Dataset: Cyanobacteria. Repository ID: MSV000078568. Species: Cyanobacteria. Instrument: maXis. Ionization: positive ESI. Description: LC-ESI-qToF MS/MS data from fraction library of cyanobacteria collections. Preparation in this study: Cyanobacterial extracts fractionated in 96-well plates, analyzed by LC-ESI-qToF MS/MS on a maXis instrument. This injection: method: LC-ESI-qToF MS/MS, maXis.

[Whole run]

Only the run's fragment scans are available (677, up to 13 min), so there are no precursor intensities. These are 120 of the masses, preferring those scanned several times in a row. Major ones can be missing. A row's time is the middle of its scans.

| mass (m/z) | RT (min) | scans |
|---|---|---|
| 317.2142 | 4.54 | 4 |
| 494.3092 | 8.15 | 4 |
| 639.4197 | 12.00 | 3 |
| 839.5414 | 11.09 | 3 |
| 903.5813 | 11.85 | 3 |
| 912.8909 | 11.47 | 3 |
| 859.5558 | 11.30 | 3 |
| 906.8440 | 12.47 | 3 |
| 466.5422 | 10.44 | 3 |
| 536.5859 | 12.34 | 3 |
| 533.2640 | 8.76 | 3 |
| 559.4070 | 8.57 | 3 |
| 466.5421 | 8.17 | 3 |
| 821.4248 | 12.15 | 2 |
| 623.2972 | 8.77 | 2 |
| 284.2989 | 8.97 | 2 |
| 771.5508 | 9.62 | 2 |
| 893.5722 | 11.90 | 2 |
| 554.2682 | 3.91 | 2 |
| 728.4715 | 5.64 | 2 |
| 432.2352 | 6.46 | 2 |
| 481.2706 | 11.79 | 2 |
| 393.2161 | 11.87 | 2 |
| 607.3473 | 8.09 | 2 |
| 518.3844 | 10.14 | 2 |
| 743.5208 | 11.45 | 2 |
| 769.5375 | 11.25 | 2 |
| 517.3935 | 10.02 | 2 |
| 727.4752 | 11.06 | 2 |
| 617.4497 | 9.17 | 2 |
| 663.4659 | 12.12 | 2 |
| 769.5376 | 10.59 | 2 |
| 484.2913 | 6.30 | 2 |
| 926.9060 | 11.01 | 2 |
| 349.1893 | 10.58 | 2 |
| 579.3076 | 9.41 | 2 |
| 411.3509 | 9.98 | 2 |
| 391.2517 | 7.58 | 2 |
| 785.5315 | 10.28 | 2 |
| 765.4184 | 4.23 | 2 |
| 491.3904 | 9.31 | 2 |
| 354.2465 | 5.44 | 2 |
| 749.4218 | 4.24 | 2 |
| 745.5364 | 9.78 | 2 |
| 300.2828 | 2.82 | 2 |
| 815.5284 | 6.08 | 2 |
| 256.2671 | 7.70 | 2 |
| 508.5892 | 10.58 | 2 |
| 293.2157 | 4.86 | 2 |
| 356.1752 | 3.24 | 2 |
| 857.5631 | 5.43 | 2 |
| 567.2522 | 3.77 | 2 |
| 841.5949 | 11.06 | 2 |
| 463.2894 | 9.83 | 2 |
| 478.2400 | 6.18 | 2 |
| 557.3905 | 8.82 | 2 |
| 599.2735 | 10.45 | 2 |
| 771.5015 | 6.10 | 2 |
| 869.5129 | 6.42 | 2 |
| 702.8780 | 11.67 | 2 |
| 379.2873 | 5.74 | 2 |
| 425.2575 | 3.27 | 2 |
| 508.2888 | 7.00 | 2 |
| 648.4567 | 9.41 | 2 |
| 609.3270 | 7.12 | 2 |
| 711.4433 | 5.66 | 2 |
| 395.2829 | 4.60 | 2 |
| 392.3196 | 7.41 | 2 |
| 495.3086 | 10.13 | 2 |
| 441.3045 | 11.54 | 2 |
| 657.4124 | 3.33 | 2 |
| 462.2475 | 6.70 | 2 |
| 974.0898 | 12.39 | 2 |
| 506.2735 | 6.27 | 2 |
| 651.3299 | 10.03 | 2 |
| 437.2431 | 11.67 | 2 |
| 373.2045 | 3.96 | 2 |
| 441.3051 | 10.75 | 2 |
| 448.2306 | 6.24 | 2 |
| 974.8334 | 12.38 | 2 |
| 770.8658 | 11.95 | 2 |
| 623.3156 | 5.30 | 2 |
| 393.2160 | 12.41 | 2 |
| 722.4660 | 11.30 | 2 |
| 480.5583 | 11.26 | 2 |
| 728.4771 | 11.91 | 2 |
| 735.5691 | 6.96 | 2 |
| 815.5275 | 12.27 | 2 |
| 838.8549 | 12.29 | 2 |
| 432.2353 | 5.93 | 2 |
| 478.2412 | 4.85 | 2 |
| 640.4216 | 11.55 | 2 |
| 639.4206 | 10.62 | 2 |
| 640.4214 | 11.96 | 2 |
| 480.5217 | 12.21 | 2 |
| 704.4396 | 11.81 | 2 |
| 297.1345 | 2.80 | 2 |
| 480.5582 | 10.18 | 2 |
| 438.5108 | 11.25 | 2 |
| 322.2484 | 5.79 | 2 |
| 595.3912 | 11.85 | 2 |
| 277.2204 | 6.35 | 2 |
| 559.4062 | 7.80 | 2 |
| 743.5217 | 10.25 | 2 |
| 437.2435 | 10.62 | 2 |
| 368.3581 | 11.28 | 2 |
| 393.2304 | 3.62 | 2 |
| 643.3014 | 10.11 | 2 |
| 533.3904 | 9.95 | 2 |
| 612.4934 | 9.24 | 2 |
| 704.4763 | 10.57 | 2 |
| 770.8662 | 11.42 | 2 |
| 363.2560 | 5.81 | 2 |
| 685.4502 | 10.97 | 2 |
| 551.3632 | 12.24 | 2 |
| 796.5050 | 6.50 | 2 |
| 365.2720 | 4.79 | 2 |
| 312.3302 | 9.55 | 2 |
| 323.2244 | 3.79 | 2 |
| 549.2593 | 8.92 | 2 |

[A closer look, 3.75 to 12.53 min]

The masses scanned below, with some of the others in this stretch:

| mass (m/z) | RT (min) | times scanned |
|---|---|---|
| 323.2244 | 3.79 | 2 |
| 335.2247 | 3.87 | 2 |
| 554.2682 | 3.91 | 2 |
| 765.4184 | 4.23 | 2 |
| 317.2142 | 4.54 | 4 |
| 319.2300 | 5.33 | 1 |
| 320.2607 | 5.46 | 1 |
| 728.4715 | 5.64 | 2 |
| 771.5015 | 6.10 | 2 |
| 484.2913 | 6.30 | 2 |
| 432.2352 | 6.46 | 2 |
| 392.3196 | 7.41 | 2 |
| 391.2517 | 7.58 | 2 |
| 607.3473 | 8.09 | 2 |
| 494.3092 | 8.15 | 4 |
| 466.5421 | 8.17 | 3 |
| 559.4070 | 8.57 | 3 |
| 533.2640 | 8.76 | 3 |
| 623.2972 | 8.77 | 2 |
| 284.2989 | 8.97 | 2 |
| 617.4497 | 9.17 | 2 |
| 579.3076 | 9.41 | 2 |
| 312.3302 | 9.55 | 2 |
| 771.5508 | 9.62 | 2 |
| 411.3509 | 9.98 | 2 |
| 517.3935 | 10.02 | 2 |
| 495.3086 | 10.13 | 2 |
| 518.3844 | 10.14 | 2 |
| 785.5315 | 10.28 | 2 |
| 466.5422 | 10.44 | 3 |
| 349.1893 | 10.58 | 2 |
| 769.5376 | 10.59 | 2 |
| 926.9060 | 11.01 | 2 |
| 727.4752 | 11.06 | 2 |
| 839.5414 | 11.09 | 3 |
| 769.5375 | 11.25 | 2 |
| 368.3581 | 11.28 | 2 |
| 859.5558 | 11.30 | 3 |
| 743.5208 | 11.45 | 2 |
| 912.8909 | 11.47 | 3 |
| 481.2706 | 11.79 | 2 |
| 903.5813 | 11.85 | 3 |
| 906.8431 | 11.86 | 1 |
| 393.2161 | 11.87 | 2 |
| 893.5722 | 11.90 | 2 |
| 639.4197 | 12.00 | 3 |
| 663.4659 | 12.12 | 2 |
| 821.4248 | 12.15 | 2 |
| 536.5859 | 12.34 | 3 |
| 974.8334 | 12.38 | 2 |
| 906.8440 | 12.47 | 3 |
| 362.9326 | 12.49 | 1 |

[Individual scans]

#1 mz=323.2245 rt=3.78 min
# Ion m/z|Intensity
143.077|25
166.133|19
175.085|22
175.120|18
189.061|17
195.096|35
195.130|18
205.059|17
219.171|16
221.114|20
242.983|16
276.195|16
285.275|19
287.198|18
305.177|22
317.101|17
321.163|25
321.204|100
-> Ion formula probably C19H31O4+. This scan alone may not settle the call.

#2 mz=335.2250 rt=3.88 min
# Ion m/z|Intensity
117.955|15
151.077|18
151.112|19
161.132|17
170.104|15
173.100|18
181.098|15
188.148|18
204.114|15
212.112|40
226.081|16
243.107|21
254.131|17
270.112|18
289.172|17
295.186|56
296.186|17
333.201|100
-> Ion formula probably C20H31O4+. This scan alone may not settle the call.

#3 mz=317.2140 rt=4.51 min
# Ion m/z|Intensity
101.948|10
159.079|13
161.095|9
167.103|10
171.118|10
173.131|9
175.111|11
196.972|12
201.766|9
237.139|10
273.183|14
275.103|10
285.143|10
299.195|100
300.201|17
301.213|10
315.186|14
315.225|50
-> Ion formula probably C20H29O3+. This scan alone may not settle the call.

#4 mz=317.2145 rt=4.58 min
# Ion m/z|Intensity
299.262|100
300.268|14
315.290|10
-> Ion formula probably C20H29O3+. This scan alone may not settle the call.

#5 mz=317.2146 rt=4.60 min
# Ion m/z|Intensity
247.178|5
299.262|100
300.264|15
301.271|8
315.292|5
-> Ion formula probably C20H29O3+. This scan alone may not settle the call.

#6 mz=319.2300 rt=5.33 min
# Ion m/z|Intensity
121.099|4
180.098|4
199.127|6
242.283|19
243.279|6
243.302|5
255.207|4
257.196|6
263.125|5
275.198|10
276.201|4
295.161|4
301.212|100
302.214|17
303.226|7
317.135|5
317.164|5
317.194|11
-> Ion formula probably C20H31O3+. This scan alone may not settle the call.

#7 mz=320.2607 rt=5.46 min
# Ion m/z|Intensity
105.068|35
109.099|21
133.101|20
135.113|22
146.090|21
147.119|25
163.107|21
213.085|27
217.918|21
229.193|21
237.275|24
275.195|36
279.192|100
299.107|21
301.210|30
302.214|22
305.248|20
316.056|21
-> Ion formula probably C20H34NO2+. This scan alone may not settle the call.

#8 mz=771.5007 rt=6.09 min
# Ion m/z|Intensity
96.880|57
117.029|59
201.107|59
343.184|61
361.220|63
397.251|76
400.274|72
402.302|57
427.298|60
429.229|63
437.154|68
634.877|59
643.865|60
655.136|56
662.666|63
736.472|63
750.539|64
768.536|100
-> Ion formula probably C41H67N6O8+. Another ion of the same compound would help confirm this.
Fragment ions: 117.029: C3H5N2O3+; 402.302: C25H40NO3+; 736.472: C41H62N5O7+ (loss of H2O + NH3)

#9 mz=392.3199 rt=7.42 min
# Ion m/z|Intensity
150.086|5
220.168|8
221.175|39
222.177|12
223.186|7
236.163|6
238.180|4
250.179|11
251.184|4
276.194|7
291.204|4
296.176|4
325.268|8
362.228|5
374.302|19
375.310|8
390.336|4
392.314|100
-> Ion formula probably C24H42NO3+. This scan alone may not settle the call.
Fragment ions: 220.168: C14H22NO+; 236.163: C14H22NO2+; 238.180: C14H24NO2+; 250.179: C15H24NO2+; 276.194: C17H26NO2+; 374.302: C24H40NO2+ (loss of H2O); 392.314: C24H42NO3+ (precursor)

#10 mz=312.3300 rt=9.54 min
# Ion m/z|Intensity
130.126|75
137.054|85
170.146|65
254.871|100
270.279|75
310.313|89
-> Ion formula probably C20H42NO+. This scan alone may not settle the call.

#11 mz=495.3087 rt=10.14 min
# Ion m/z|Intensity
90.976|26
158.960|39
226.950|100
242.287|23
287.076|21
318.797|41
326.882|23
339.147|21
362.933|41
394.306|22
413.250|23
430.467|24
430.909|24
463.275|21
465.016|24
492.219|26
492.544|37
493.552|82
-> Ion formula probably C29H44NaO5+. Another ion of the same compound would help confirm this.

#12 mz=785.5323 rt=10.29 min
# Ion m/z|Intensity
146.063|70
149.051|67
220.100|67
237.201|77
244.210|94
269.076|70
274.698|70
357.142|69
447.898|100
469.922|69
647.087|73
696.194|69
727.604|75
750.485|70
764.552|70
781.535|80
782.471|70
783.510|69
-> Ion formula probably C48H74NaO7+. Another ion of the same compound would help confirm this.

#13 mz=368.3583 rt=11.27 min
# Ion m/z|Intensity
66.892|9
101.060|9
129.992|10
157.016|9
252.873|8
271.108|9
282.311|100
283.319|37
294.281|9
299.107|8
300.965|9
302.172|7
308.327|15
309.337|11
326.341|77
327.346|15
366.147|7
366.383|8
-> Ion formula probably C23H46NO2+.

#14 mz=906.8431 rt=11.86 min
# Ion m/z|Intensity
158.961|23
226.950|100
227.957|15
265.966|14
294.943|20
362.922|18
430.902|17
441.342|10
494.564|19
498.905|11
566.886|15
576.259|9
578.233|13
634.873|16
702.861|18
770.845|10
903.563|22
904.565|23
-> Ion formula probably C57H112NO6+. This scan alone may not settle the call. Much of the strong signal is not assigned to this ion.

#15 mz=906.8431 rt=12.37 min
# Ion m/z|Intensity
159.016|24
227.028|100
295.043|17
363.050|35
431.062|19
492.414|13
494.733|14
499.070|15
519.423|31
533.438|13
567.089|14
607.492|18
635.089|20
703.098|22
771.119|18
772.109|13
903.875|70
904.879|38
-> Ion formula probably C57H112NO6+. This scan alone may not settle the call. Much of the strong signal is not assigned to this ion.

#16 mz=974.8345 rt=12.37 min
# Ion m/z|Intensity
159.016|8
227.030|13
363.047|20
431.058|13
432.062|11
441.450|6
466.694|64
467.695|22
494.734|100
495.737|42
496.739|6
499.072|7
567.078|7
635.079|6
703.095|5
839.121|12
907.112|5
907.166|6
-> Ion formula probably C58H113NNaO8+. Another ion of the same compound would help confirm this. Much of the strong signal is not assigned to this ion.

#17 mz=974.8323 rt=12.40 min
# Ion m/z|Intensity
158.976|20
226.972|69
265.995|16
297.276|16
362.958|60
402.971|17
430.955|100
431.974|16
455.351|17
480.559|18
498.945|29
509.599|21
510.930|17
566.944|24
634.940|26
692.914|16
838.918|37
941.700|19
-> Ion formula probably C58H113NNaO8+. Another ion of the same compound would help confirm this. Much of the strong signal is not assigned to this ion.

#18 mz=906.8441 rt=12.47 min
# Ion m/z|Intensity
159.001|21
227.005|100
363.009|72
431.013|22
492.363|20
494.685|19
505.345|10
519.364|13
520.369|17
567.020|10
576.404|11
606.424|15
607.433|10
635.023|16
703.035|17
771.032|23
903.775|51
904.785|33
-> Ion formula probably C57H112NO6+. This scan alone may not settle the call. Much of the strong signal is not assigned to this ion.

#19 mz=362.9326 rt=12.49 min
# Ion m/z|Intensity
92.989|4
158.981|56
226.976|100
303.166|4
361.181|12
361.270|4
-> Reads as inorganic or metal-containing ion.

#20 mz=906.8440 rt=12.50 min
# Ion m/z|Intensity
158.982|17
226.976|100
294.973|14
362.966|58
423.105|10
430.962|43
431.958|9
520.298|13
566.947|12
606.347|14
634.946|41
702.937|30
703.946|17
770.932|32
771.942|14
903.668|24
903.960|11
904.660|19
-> Ion formula probably C57H112NO6+. This scan alone may not settle the call. Much of the strong signal is not assigned to this ion.

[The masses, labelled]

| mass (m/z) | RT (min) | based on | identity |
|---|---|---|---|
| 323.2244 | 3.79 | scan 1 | tentatively C19H31O4+ |
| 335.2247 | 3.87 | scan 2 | tentatively C20H31O4+ |
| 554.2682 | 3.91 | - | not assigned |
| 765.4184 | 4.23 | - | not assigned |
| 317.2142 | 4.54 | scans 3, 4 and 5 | tentatively C20H29O3+ |
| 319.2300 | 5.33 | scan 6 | tentatively C20H31O3+ |
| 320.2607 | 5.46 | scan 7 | tentatively C20H34NO2+ |
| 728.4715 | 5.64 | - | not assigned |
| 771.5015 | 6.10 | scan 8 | tentatively C41H67N6O8+ |
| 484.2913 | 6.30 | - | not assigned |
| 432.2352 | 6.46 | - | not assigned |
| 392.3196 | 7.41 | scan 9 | tentatively C24H42NO3+ |
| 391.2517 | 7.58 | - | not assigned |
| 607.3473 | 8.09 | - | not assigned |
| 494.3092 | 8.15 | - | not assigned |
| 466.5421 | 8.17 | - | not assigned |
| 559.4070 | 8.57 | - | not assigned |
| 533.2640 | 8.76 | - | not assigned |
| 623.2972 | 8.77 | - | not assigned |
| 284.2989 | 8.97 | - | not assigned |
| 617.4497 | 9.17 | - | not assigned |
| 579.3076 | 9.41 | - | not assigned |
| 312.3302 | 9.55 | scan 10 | tentatively C20H42NO+ |
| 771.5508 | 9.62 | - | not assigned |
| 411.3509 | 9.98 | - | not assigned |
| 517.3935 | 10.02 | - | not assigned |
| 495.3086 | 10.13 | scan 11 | tentatively C29H44NaO5+ |
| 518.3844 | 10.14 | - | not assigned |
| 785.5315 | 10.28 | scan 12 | tentatively C48H74NaO7+ |
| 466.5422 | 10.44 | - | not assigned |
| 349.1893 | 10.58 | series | probably a PEG-type polymer or detergent, one of a series with steps of C2H4O |
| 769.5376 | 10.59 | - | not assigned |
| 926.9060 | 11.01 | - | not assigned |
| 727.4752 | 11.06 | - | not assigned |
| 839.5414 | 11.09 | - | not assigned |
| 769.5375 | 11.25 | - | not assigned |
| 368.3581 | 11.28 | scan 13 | tentatively C23H46NO2+ |
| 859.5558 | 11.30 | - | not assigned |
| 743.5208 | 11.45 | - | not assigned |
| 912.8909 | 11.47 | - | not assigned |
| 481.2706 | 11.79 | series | probably a PEG-type polymer or detergent, one of a series with steps of C2H4O |
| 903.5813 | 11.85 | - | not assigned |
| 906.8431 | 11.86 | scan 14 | tentatively C57H112NO6+ (the spectrum may be mixed) |
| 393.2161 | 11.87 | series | probably a PEG-type polymer or detergent, one of a series with steps of C2H4O |
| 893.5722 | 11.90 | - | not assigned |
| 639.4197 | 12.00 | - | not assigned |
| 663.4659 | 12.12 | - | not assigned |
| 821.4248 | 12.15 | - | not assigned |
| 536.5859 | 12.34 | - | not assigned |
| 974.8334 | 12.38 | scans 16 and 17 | tentatively C58H113NNaO8+ (the spectrum may be mixed) |
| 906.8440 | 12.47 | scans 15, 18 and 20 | tentatively C57H112NO6+ (the spectrum may be mixed) |
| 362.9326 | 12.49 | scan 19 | probably an inorganic or metal-containing ion |